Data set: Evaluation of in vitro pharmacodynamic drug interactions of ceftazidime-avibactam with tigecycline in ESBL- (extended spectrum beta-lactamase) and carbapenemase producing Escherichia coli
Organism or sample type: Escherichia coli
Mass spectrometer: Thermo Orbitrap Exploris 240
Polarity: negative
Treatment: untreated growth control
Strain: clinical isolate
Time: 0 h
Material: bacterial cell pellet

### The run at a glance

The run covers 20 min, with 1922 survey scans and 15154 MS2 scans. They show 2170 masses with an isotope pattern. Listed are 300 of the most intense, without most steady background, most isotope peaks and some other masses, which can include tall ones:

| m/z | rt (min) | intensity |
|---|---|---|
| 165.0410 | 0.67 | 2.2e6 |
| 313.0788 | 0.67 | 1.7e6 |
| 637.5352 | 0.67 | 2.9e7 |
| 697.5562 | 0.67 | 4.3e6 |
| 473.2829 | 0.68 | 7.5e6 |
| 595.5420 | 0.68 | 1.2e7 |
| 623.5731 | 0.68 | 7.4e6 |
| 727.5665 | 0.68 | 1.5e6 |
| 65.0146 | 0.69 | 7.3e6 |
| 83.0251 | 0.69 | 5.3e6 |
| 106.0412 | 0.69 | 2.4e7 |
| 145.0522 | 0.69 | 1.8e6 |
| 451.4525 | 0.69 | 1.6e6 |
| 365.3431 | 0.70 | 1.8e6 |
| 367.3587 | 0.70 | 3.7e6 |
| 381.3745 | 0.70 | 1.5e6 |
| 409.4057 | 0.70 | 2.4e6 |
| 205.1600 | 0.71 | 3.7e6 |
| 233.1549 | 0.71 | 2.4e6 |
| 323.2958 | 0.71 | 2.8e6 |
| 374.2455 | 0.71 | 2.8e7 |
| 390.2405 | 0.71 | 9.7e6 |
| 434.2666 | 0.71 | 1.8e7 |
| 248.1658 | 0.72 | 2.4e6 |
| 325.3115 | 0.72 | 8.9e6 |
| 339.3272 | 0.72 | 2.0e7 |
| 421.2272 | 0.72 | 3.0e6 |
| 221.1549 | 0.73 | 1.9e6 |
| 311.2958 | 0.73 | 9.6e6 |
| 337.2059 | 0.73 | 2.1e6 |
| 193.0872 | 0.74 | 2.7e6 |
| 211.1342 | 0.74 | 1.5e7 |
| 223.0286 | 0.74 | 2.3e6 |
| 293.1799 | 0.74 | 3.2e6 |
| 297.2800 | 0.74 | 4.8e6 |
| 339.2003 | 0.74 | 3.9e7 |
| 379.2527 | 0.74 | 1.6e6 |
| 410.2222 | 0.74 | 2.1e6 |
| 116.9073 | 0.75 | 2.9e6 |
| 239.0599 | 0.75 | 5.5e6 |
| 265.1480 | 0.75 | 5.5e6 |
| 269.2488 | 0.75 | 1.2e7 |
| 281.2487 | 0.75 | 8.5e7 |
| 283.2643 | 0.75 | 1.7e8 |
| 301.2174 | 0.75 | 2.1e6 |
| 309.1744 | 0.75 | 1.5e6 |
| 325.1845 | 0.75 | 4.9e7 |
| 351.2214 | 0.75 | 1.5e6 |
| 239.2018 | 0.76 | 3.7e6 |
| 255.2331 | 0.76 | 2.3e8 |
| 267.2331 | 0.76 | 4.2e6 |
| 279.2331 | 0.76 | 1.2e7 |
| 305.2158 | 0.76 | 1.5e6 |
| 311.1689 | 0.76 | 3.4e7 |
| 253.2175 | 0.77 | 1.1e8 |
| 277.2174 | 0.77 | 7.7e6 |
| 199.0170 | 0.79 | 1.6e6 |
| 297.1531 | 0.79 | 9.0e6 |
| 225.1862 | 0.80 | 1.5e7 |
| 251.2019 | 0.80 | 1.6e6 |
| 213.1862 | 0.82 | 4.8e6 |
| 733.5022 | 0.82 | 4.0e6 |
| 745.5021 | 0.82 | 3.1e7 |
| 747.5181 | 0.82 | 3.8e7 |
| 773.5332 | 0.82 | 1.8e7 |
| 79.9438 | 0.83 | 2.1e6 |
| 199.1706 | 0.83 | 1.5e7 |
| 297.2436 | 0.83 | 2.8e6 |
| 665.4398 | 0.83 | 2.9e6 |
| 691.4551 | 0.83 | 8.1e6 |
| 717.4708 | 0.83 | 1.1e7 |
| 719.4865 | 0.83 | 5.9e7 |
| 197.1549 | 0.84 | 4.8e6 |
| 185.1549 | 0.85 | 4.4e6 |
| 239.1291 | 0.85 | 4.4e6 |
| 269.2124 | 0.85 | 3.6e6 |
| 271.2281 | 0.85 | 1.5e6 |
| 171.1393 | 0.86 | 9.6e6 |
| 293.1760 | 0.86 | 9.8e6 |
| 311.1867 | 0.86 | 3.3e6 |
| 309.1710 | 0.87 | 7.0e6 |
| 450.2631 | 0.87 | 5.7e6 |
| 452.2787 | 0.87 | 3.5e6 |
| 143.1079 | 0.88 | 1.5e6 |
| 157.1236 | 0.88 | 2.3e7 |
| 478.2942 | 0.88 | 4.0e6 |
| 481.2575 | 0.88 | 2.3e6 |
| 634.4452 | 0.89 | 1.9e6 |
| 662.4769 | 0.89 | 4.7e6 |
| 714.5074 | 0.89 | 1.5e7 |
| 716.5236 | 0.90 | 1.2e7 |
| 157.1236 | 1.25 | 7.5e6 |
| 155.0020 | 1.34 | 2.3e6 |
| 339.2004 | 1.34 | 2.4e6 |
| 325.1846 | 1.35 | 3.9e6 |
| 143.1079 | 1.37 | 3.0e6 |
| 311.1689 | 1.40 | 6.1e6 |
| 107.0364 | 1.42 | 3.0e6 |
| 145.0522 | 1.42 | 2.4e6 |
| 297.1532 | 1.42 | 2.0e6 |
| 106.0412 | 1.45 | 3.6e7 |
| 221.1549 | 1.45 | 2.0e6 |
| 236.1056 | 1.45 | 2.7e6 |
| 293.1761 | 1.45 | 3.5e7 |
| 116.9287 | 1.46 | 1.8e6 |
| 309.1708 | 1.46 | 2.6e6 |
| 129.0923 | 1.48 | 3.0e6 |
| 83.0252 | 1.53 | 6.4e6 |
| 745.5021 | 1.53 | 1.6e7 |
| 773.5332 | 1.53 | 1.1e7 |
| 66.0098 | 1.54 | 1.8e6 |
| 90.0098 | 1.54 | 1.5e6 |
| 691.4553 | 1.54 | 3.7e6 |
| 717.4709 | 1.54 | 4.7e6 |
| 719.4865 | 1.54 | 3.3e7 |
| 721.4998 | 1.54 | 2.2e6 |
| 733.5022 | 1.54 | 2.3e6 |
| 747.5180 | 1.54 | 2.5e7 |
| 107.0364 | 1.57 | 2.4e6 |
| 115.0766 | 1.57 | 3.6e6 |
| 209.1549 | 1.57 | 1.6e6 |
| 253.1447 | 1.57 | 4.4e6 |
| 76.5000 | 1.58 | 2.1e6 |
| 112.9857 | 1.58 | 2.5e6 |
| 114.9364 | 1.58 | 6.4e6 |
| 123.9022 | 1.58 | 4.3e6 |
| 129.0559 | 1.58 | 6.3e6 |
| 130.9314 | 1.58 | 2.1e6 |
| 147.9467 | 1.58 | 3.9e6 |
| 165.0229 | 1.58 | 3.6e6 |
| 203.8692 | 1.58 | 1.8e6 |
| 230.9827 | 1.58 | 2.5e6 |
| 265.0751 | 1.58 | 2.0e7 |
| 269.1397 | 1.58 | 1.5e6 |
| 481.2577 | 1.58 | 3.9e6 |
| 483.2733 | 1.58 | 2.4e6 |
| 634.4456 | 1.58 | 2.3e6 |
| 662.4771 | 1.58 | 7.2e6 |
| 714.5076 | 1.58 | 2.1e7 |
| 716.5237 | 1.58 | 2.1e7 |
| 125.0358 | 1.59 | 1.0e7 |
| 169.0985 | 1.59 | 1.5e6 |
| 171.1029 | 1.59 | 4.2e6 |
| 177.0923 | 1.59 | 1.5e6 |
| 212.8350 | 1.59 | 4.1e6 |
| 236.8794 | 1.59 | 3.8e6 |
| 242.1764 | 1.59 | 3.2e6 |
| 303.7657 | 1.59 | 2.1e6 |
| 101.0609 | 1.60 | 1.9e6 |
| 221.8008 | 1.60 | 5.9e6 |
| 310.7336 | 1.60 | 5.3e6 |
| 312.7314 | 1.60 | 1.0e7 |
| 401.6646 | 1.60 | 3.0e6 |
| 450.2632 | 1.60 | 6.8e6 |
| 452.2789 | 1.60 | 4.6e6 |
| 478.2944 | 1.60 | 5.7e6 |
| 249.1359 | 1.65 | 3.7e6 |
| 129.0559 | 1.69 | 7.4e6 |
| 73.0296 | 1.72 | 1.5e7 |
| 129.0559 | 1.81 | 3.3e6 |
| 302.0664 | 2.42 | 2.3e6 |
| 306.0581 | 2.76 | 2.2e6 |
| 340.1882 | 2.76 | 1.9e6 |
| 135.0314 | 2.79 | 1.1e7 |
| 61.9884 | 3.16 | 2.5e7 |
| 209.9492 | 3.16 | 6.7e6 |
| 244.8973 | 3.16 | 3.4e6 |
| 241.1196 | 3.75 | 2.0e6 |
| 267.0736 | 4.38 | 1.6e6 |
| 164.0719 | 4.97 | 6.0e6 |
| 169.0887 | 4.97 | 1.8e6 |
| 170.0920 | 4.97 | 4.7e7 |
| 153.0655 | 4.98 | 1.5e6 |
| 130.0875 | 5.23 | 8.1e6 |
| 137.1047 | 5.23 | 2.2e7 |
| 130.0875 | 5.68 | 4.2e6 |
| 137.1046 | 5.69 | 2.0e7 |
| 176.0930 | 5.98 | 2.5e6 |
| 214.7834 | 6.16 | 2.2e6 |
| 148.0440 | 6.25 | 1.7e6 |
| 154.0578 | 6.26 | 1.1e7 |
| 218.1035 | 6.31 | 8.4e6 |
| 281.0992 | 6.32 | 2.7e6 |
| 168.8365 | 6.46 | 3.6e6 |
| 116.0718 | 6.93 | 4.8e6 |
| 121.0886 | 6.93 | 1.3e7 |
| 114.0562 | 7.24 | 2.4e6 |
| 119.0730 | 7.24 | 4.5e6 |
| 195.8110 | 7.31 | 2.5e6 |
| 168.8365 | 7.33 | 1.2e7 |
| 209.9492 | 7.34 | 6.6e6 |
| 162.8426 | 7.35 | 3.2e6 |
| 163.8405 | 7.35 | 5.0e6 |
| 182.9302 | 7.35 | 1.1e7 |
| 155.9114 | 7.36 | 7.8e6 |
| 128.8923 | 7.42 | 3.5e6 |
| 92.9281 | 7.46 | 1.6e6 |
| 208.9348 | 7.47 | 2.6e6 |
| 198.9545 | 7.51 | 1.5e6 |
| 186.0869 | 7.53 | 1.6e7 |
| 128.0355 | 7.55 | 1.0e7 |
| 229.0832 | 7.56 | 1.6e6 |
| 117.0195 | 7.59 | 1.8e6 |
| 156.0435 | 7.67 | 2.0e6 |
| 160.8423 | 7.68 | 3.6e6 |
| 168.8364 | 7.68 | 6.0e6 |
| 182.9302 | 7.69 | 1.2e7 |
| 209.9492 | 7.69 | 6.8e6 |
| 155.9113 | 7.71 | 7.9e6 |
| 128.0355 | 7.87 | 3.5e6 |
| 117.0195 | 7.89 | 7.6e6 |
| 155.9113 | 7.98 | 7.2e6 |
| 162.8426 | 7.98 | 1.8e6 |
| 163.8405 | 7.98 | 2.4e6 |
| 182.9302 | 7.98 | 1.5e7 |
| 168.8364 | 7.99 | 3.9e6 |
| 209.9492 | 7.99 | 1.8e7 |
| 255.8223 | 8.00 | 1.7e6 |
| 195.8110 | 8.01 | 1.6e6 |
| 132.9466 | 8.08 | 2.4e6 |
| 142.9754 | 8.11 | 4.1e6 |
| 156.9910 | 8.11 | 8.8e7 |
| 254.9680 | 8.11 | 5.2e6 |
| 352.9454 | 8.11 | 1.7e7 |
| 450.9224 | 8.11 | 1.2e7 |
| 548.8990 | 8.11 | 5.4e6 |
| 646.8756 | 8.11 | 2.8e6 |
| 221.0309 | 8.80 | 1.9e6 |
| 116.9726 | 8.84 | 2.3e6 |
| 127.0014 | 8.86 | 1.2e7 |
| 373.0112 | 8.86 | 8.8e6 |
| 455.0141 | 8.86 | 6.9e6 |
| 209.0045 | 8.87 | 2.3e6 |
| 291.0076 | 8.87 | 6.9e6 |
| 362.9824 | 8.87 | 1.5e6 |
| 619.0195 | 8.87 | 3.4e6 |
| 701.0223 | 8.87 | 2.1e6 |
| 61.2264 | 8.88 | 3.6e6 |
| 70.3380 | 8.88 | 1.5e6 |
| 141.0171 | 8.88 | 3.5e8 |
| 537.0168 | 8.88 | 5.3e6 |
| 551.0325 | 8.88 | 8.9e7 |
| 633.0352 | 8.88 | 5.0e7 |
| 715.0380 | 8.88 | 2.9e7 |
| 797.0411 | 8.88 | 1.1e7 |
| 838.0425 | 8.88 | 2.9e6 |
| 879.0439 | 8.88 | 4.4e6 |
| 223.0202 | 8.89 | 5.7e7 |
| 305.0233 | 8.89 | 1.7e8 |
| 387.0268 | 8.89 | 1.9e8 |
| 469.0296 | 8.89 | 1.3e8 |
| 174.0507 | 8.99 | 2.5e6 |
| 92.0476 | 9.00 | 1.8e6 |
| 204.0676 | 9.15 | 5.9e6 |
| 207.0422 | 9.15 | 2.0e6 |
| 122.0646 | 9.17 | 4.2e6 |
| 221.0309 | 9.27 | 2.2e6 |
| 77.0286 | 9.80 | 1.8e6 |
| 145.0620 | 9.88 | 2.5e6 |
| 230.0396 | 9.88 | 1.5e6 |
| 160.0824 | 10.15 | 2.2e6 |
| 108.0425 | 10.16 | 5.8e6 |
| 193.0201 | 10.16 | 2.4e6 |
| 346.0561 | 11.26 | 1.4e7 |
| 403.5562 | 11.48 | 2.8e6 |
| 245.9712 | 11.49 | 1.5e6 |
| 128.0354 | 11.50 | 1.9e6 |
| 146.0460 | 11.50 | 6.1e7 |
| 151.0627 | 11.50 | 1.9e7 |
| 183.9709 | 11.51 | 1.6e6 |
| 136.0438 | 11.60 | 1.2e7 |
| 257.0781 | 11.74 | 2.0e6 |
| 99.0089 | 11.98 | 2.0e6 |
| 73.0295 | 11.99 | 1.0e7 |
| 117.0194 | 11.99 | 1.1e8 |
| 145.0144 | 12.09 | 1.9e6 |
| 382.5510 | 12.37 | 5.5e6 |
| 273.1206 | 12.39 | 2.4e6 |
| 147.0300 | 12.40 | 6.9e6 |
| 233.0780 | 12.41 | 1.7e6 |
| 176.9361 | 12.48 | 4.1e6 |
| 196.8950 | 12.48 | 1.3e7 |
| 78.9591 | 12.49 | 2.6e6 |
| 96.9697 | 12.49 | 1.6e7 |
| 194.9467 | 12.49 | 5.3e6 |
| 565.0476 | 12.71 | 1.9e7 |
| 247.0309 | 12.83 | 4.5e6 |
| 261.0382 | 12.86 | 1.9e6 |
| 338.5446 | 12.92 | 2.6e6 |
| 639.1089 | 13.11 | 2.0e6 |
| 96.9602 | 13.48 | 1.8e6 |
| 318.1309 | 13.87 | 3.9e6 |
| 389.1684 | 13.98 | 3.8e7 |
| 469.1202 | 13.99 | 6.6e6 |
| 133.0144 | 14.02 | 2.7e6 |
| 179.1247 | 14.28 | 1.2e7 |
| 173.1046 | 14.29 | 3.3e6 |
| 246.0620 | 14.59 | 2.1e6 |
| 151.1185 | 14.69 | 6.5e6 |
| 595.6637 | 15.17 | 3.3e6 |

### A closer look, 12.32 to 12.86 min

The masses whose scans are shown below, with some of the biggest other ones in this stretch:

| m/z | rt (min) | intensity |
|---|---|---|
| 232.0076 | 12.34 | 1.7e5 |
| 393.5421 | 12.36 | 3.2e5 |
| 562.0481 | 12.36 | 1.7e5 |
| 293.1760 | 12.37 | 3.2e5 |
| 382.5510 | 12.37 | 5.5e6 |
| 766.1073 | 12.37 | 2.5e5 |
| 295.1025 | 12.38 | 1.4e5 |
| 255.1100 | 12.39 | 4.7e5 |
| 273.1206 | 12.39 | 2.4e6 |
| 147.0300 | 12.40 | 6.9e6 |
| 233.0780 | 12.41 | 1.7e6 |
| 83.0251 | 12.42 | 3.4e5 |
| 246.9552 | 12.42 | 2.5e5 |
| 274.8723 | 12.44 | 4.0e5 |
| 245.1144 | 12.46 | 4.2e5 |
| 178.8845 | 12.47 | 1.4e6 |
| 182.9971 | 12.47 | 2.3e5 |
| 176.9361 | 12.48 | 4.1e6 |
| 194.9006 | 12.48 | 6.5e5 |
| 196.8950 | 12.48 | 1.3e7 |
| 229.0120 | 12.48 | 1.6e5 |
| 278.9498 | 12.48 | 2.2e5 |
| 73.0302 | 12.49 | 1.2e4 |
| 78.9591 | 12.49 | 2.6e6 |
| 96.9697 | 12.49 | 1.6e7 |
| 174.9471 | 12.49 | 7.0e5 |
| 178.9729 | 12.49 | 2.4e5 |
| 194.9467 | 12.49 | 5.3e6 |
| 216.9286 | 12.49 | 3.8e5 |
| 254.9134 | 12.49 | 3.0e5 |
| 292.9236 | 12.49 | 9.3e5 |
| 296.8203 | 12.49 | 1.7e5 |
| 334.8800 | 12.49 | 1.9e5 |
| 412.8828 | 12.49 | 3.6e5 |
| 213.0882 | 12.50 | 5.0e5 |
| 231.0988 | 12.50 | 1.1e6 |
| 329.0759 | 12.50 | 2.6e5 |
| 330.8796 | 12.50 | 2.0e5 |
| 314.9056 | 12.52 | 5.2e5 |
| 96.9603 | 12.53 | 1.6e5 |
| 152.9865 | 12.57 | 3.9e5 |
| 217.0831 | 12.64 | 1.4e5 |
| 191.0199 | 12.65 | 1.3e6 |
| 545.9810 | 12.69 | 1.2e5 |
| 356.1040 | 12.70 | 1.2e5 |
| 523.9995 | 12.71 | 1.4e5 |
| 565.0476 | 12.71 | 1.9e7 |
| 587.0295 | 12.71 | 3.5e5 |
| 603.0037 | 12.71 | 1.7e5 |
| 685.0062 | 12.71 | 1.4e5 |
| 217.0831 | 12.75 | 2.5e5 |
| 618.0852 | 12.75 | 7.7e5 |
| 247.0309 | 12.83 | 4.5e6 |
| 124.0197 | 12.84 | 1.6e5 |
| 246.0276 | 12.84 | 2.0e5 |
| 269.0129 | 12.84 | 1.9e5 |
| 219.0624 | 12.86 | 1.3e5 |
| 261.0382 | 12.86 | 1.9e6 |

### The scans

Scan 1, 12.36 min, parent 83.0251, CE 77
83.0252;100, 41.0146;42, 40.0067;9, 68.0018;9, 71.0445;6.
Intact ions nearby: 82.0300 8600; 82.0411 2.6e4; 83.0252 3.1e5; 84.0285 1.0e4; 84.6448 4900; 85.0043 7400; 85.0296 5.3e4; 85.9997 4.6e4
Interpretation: Likely formula C3H4N2O ([M-H]-, ion C3H3N2O-). Estimated probability 0.99.
Possible structures for C3H4N2O [M-H]- (probability): N-cyanoacetamide, CC(=O)NC#N 43%; none of these 57%
Fragment ions: 68.0018 = C2N2O-•; 83.0252 = C3H3N2O- (precursor)

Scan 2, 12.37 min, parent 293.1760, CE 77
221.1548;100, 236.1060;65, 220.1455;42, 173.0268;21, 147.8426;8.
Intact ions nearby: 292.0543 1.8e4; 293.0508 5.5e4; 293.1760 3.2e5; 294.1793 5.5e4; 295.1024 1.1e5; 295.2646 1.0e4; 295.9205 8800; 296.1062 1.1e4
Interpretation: The ion is C17H25O4-. Estimated probability 1.00. Likely class: Prenol lipids.
Possible structures for C17H26O4 [M-H]- (probability): Embelin, CCCCCCCC=CCCc1c(O)c(O)cc(O)c1O 25%; none of these 75%
Fragment ions: 221.1548 = C14H21O2- (loss of C3H4O2); 236.1060 = C13H16O4-•

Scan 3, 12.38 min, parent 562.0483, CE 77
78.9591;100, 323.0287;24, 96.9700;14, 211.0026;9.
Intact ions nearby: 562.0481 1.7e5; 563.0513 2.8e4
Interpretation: Likely formula C15H23N3O16P2 ([M-H]-, ion C15H22N3O16P2-). Estimated probability 0.98.
Possible structures for C15H23N3O16P2 [M-H]- (probability): UDP-4-deoxy-4-formamido-arabinopyranose, O=CNC1COC(OP(=O)(O)OP(=O)(O)OCC2OC(n3ccc(=O)[nH]c3=O)C(O)C2O)C(O)C1O 15%; none of these 85%
Fragment ions: 78.9591 = O3P-; 96.9700 = H2O4P-; 323.0287 = C9H12N2O9P-

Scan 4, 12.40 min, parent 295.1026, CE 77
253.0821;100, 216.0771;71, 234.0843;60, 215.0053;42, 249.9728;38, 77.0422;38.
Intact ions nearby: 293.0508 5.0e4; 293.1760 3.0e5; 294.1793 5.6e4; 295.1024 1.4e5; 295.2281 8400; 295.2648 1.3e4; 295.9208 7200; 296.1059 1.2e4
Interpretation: The ion is C10H16N4NaO5-. Another ion of the same compound would help confirm this.

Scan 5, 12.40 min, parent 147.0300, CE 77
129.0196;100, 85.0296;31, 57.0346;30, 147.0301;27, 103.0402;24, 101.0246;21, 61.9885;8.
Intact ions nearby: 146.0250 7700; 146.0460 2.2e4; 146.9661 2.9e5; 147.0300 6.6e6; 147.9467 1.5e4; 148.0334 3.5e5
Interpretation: Neutral formula C5H8O5 ([M-H]-); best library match 2-Hydroxyglutaric acid, SMILES OC(=O)C(O)CCC(=O)O. Alternative with the same formula: 3-Hydroxyglutaric acid (O=C(O)CC(O)CC(=O)O). Compound class: Organic acids and derivatives / Hydroxy acids and derivatives.
Fragment ions: 57.0346 = C3H5O- (loss of C2H2O4); 85.0296 = C4H5O2- (loss of CH2O3); 101.0246 = C4H5O3- (loss of CH2O2); 103.0402 = C4H7O3- (loss of CO2); 129.0196 = C5H5O4- (loss of H2O); 147.0301 = C5H7O5- (precursor)

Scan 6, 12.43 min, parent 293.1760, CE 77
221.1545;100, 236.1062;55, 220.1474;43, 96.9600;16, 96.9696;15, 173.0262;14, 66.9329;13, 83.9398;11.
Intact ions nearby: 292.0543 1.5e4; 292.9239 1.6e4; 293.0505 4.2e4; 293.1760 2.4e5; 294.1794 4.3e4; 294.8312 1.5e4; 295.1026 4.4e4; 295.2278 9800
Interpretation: Likely formula C17H26O4 ([M-H]-, ion C17H25O4-). Estimated probability 0.96.
Possible structures for C17H26O4 [M-H]- (probability): CC(C)(C)C1=CC(O)(CCC(=O)O)C=C(C(C)(C)C)C1=O 28%; ethyl 2,5-ditert-butyl-3,4-dihydroxybenzoate, CCOC(=O)c1cc(C(C)(C)C)c(O)c(O)c1C(C)(C)C 4%; CCOC(=O)C1=CC(O)(C(C)(C)C)C(=O)C(C(C)(C)C)=C1 3%; none of these 65%
Fragment ions: 220.1474 = C14H20O2-•; 221.1545 = C14H21O2- (loss of C3H4O2); 236.1062 = C13H16O4-•

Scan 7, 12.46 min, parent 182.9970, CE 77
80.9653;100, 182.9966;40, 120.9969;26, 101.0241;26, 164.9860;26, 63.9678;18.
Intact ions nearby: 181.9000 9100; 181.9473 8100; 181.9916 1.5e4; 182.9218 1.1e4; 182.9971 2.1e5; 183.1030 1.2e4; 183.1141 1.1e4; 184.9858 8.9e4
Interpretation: The ion is C4H7O6S-. Estimated probability 1.00.
Fragment ions: 80.9653 = HO3S-; 101.0241 = C4H5O3- (loss of H2O3S); 120.9969 = C3H5O3S- (loss of CH2O3); 164.9860 = C4H5O5S- (loss of H2O); 182.9966 = C4H7O6S- (precursor)

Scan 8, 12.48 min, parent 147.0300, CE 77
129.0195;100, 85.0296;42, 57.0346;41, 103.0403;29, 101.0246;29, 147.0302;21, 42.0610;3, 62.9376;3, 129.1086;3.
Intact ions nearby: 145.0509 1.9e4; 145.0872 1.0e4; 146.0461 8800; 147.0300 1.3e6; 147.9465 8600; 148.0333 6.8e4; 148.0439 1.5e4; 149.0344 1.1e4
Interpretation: 2-Hydroxyglutaric acid, C5H8O5, [M-H]-, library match (level 2). SMILES O=C(O)CCC(O)C(=O)O The spectrum does not separate it from 3-Hydroxyglutaric acid (O=C(O)CC(O)CC(=O)O). Belongs to Hydroxy acids and derivatives.
Fragment ions: 57.0346 = C3H5O- (loss of C2H2O4); 85.0296 = C4H5O2- (loss of CH2O3); 101.0246 = C4H5O3- (loss of CH2O2); 103.0403 = C4H7O3- (loss of CO2); 129.0195 = C5H5O4- (loss of H2O); 147.0302 = C5H7O5- (precursor)

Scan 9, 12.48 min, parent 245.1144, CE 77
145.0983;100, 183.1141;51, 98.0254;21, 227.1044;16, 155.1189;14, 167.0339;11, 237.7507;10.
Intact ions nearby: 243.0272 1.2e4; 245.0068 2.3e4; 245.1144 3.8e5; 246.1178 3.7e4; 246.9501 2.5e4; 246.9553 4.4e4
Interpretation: Likely formula C10H18N2O5 ([M-H]-, ion C10H17N2O5-). Estimated probability 0.99. Likely class: Carboxylic acids and derivatives.
Possible structures for C10H18N2O5 [M-H]- (probability): 6-amino-2-(3-carboxypropanoylamino)hexanoic acid, NCCCCC(NC(=O)CCC(=O)O)C(=O)O 35%; none of these 65%
Fragment ions: 98.0254 = C4H4NO2-; 145.0983 = C6H13N2O2-; 155.1189 = C8H15N2O- (loss of C2H2O4); 183.1141 = C9H15N2O2- (loss of CH2O3); 227.1044 = C10H15N2O4- (loss of H2O)

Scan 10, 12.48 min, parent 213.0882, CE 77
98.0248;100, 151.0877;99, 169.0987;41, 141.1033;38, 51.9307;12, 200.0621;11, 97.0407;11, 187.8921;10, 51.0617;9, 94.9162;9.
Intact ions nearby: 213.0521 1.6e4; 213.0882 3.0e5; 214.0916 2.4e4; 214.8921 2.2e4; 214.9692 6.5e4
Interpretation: The ion is C9H13N2O4-. Estimated probability 0.98. Likely class: Carboxylic acids and derivatives.
Fragment ions: 97.0407 = C4H5N2O-; 98.0248 = C4H4NO2-; 141.1033 = C7H13N2O- (loss of C2O3); 151.0877 = C8H11N2O- (loss of CH2O3); 169.0987 = C8H13N2O2- (loss of CO2)

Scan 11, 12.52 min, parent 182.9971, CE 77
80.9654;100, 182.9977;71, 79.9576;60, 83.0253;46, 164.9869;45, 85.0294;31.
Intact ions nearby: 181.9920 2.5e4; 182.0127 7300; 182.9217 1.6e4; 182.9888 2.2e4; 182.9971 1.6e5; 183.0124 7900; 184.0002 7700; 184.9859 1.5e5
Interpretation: The ion is C4H7O6S-. Estimated probability 1.00.
Fragment ions: 80.9654 = HO3S-; 85.0294 = C4H5O2- (loss of H2O4S); 164.9869 = C4H5O5S- (loss of H2O); 182.9977 = C4H7O6S- (precursor)

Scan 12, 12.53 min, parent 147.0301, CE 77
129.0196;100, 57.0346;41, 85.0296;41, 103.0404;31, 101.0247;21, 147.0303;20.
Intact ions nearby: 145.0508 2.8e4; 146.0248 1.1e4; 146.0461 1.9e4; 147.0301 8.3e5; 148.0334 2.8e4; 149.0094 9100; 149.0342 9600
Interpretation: Putatively 2-Hydroxyglutaric acid (C5H8O5, [M-H]-): O=C(O)CCC(O)C(=O)O Ambiguous: 3-Hydroxyglutaric acid (O=C(O)CC(O)CC(=O)O) fits too.
Fragment ions: 57.0346 = C3H5O- (loss of C2H2O4); 85.0296 = C4H5O2- (loss of CH2O3); 101.0247 = C4H5O3- (loss of CH2O2); 103.0404 = C4H7O3- (loss of CO2); 129.0196 = C5H5O4- (loss of H2O); 147.0303 = C5H7O5- (precursor)

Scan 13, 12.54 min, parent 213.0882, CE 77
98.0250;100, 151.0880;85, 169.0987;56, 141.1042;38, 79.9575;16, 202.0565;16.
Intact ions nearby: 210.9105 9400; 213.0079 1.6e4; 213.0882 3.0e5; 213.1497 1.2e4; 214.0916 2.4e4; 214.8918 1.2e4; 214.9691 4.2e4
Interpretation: Likely formula C9H14N2O4 ([M-H]-, ion C9H13N2O4-). Estimated probability 0.92. Likely class: Carboxylic acids and derivatives.
Possible structures for C9H14N2O4 [M-H]- (probability): 5-amino-2-(2,5-dioxopyrrolidin-1-yl)pentanoic acid, NCCCC(C(=O)O)N1C(=O)CCC1=O 29%; 4-oxo-4-[(2-oxopiperidin-3-yl)amino]butanoic acid, O=C(O)CCC(=O)NC1CCCNC1=O 16%; 5-amino-2-[[(E)-4-oxobut-2-enoyl]amino]pentanoic acid, NCCCC(NC(=O)C=CC=O)C(=O)O 5%; none of these 50%
Fragment ions: 98.0250 = C4H4NO2-; 141.1042 = C7H13N2O- (loss of C2O3); 151.0880 = C8H11N2O- (loss of CH2O3); 169.0987 = C8H13N2O2- (loss of CO2)

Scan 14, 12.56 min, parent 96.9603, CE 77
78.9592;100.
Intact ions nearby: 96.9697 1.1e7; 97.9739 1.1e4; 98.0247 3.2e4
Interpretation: Best ion formula, uncertain: HO4S-. May be an in-source fragment. Much of the strong signal is not assigned to this ion. The spectrum may be mixed.

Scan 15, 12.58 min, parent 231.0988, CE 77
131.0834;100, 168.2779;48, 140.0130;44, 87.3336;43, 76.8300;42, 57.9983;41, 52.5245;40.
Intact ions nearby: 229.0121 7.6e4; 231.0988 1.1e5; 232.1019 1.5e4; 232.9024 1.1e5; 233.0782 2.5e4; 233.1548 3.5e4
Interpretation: Tentatively N2-Succinyl-ornithine, NCCCC(NC(=O)CCC(=O)O)C(=O)O or a related isomer (C9H16N2O5, [M-H]-). Much of the strong signal is not assigned to this ion.

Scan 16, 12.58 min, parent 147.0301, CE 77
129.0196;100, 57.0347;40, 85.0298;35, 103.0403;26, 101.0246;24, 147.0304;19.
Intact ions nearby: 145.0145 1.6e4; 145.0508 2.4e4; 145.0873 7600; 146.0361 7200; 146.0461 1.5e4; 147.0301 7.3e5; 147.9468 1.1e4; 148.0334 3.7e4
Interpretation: Neutral formula C5H8O5 ([M-H]-); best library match 2-Hydroxyglutaric acid, SMILES O=C(O)CCC(O)C(=O)O. The spectrum does not separate it from 3-Hydroxyglutaric acid (O=C(O)CC(O)CC(=O)O). Class: Organic acids and derivatives > Hydroxy acids and derivatives.
Fragment ions: 57.0347 = C3H5O- (loss of C2H2O4); 85.0298 = C4H5O2- (loss of CH2O3); 101.0246 = C4H5O3- (loss of CH2O2); 103.0403 = C4H7O3- (loss of CO2); 129.0196 = C5H5O4- (loss of H2O); 147.0304 = C5H7O5- (precursor)

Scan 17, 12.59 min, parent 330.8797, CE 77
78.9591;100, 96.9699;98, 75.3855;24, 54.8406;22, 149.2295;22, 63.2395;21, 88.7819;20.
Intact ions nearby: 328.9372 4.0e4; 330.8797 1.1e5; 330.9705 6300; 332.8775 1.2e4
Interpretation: Reads as inorganic or metal-containing ion. Estimated probability 0.80.

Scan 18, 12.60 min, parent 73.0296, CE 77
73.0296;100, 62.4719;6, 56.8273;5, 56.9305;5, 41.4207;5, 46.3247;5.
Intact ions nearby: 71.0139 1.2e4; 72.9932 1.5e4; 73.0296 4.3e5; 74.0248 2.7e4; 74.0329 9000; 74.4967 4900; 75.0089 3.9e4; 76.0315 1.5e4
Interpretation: The ion is C3H5O2-. This scan alone may not settle the call.

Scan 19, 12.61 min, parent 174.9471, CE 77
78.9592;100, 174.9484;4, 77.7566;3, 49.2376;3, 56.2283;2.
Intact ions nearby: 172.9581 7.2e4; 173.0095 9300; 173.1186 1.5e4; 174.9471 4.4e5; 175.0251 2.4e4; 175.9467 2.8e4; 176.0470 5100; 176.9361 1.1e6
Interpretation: Best ion formula, uncertain: CH4O6PS-. This scan alone may not settle the call. Estimated probability 0.70.
Fragment ions: 78.9592 = O3P- (loss of CH4O3S); 174.9484 = CH4O6PS- (precursor)

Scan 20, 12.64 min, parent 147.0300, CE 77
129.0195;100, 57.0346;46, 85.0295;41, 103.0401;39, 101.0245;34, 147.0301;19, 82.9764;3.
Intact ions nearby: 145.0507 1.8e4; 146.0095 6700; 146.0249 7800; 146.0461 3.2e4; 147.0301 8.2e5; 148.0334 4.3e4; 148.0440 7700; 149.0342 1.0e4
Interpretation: [M-H]-, C5H8O5, O=C(O)CCC(O)C(=O)O, 2-Hydroxyglutaric acid [level 2] Ambiguous: 3-Hydroxyglutaric acid (O=C(O)CC(O)CC(=O)O) fits too. Belongs to Organic acids and derivatives / Hydroxy acids and derivatives.
Fragment ions: 57.0346 = C3H5O- (loss of C2H2O4); 85.0295 = C4H5O2- (loss of CH2O3); 101.0245 = C4H5O3- (loss of CH2O2); 103.0401 = C4H7O3- (loss of CO2); 129.0195 = C5H5O4- (loss of H2O); 147.0301 = C5H7O5- (precursor)

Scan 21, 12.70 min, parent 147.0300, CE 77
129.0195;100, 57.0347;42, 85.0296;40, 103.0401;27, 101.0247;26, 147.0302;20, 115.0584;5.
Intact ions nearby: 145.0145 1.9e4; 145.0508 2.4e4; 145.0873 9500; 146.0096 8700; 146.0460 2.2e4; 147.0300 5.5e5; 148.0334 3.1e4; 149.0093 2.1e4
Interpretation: Putatively 2-Hydroxyglutaric acid (C5H8O5, [M-H]-): OC(=O)CCC(O)C(=O)O Ambiguous: 3-Hydroxyglutaric acid (O=C(O)CC(O)CC(=O)O) fits too.
Fragment ions: 57.0347 = C3H5O- (loss of C2H2O4); 85.0296 = C4H5O2- (loss of CH2O3); 101.0247 = C4H5O3- (loss of CH2O2); 103.0401 = C4H7O3- (loss of CO2); 129.0195 = C5H5O4- (loss of H2O); 147.0302 = C5H7O5- (precursor)

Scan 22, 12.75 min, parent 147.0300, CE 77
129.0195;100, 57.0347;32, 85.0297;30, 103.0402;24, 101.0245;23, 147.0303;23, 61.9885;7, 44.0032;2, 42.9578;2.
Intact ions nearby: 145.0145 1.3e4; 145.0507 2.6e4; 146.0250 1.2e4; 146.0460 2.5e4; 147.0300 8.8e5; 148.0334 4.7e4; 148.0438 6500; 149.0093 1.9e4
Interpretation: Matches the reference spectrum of 2-Hydroxyglutaric acid. Formula C5H8O5, ion [M-H]-, structure O=C(O)CCC(O)C(=O)O. The spectrum does not separate it from 3-Hydroxyglutaric acid (O=C(O)CC(O)CC(=O)O).
Fragment ions: 57.0347 = C3H5O- (loss of C2H2O4); 85.0297 = C4H5O2- (loss of CH2O3); 101.0245 = C4H5O3- (loss of CH2O2); 103.0402 = C4H7O3- (loss of CO2); 129.0195 = C5H5O4- (loss of H2O); 147.0303 = C5H7O5- (precursor)

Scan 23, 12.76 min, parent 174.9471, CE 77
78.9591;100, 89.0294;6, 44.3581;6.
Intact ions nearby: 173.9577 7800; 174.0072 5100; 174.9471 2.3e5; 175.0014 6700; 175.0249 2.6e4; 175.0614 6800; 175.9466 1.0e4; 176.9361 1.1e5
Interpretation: Best ion formula, uncertain: CH4O6PS-. This scan alone may not settle the call. Estimated probability 0.70.
Fragment ions: 78.9591 = O3P- (loss of CH4O3S)

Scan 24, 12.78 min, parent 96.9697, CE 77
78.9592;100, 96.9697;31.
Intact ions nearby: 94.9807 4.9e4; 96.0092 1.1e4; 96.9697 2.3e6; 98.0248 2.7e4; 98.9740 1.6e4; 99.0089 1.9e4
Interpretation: The ion is CH2ClO3-. This scan alone may not settle the call. Estimated probability 0.92.
Possible structures for CH3ClO3 [M-H]- (probability): chloromethanetriol, OC(O)(O)Cl 22%; none of these 78%
Fragment ions: 78.9592 = CClO2- (loss of H2O); 96.9697 = CH2ClO3- (precursor)

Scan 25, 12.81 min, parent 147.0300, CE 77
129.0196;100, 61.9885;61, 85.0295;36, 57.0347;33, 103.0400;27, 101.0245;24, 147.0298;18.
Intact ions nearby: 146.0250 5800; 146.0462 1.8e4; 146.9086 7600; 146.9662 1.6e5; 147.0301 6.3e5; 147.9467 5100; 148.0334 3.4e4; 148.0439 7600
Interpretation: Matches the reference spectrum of 2-Hydroxyglutaric acid. Formula C5H8O5, ion [M-H]-, structure O=C(O)CCC(O)C(=O)O. Belongs to Hydroxy acids and derivatives.
Fragment ions: 57.0347 = C3H5O- (loss of C2H2O4); 85.0295 = C4H5O2- (loss of CH2O3); 101.0245 = C4H5O3- (loss of CH2O2); 103.0400 = C4H7O3- (loss of CO2); 129.0196 = C5H5O4- (loss of H2O); 147.0298 = C5H7O5- (precursor)

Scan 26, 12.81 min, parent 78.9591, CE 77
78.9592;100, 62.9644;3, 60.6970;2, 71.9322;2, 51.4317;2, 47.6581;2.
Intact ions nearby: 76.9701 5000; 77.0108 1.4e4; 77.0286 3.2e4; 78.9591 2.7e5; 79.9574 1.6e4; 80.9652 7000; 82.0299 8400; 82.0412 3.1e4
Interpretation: Appears at about the same time as scan 24, which has this ion among its fragments, so it may be a piece formed before the scan. From this scan alone: Best ion formula, uncertain: CClO2-. This scan alone may not settle the call.

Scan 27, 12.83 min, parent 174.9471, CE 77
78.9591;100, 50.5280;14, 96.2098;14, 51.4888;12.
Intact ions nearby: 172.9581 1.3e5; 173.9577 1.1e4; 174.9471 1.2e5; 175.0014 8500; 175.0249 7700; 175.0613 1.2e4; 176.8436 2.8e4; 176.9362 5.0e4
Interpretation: Best ion formula, uncertain: CH4O6PS-. This scan alone may not settle the call. Estimated probability 0.70.
Fragment ions: 78.9591 = O3P- (loss of CH4O3S)

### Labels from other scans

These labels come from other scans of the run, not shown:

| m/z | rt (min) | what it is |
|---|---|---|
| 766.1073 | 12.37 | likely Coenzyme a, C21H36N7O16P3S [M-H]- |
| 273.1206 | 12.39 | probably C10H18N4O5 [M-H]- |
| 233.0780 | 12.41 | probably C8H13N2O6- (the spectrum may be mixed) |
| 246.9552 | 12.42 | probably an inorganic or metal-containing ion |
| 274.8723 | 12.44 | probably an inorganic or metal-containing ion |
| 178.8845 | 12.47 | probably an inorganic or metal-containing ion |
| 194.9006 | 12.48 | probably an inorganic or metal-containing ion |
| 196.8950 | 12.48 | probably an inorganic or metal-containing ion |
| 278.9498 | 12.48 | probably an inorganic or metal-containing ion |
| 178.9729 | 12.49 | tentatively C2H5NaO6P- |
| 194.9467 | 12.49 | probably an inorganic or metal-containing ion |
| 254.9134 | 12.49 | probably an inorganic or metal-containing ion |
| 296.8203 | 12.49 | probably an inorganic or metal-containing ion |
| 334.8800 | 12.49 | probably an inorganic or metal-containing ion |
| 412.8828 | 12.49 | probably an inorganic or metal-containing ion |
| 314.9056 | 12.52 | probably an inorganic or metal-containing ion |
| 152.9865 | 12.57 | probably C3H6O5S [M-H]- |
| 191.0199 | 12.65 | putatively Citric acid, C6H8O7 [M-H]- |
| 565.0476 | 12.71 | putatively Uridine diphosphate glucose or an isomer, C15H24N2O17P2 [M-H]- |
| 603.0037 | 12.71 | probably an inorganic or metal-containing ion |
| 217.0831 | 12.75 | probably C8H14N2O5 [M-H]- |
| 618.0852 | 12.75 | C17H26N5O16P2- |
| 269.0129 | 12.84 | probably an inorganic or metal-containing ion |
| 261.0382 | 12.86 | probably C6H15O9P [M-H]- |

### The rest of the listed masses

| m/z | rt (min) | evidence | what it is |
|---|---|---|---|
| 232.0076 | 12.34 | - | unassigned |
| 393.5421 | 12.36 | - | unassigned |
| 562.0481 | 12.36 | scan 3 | probably C15H23N3O16P2 [M-H]- |
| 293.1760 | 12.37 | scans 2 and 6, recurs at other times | probably C17H26O4 [M-H]- (perhaps background, or a peak's tail) |
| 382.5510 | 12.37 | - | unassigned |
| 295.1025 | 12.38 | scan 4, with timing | probably [M+Na-2H]- of the molecule that gives 273.1206 (C10H18N4O5) |
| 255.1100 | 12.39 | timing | probably [M-H-H2O]- of the molecule that gives 273.1206 (C10H18N4O5) |
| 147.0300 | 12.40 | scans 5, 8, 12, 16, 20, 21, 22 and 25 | putatively 2-Hydroxyglutaric acid or an isomer, C5H8O5 [M-H]- |
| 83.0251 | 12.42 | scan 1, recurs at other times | probably C3H4N2O [M-H]- (perhaps background, or a peak's tail) |
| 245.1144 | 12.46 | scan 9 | probably C10H18N2O5 [M-H]- |
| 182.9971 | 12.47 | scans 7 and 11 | C4H7O6S- |
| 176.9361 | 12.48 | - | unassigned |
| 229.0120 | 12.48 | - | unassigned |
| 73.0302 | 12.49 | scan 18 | probably C3H5O2- |
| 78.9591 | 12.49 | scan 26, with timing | CClO2-, probably an in-source fragment of the molecule that gives 96.9697 (CH2ClO3-) |
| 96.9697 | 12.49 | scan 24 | probably CH2ClO3- |
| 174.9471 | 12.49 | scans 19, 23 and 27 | tentatively CH4O6PS- |
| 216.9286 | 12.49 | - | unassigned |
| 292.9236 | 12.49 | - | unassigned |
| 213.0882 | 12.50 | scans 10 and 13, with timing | probably [M-H-H2O]- of the molecule that gives 231.0988 (tentatively N2-Succinyl-ornithine or an isomer) |
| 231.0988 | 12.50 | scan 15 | tentatively N2-Succinyl-ornithine or an isomer, C9H16N2O5 [M-H]- (the spectrum may be mixed) |
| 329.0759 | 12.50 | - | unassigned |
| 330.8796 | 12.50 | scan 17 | probably an inorganic or metal-containing ion |
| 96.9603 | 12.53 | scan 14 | tentatively HO4S- (the spectrum may be mixed) |
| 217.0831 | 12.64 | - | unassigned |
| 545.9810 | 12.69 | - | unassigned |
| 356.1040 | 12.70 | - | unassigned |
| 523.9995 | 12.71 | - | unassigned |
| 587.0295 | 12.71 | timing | probably [M+Na-2H]- of the molecule that gives 565.0476 (putatively Uridine diphosphate glucose or an isomer) |
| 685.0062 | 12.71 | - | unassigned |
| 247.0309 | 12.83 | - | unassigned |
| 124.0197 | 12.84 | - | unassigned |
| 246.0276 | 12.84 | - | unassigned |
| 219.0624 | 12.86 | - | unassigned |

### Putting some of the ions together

- At 12.39 min, 3 masses probably come from one molecule, C10H18N4O5: 273.1206 [M-H]-, 295.1025 [M+Na-2H]- and 255.1100 [M-H-H2O]-.
- At 12.50 min, 2 masses probably come from one molecule, tentatively N2-Succinyl-ornithine or an isomer (C9H16N2O5): 231.0988 [M-H]- and 213.0882 [M-H-H2O]-.
- At 12.71 min, 2 masses probably come from one molecule, putatively Uridine diphosphate glucose or an isomer (C15H24N2O17P2): 565.0476 [M-H]- and 587.0295 [M+Na-2H]-.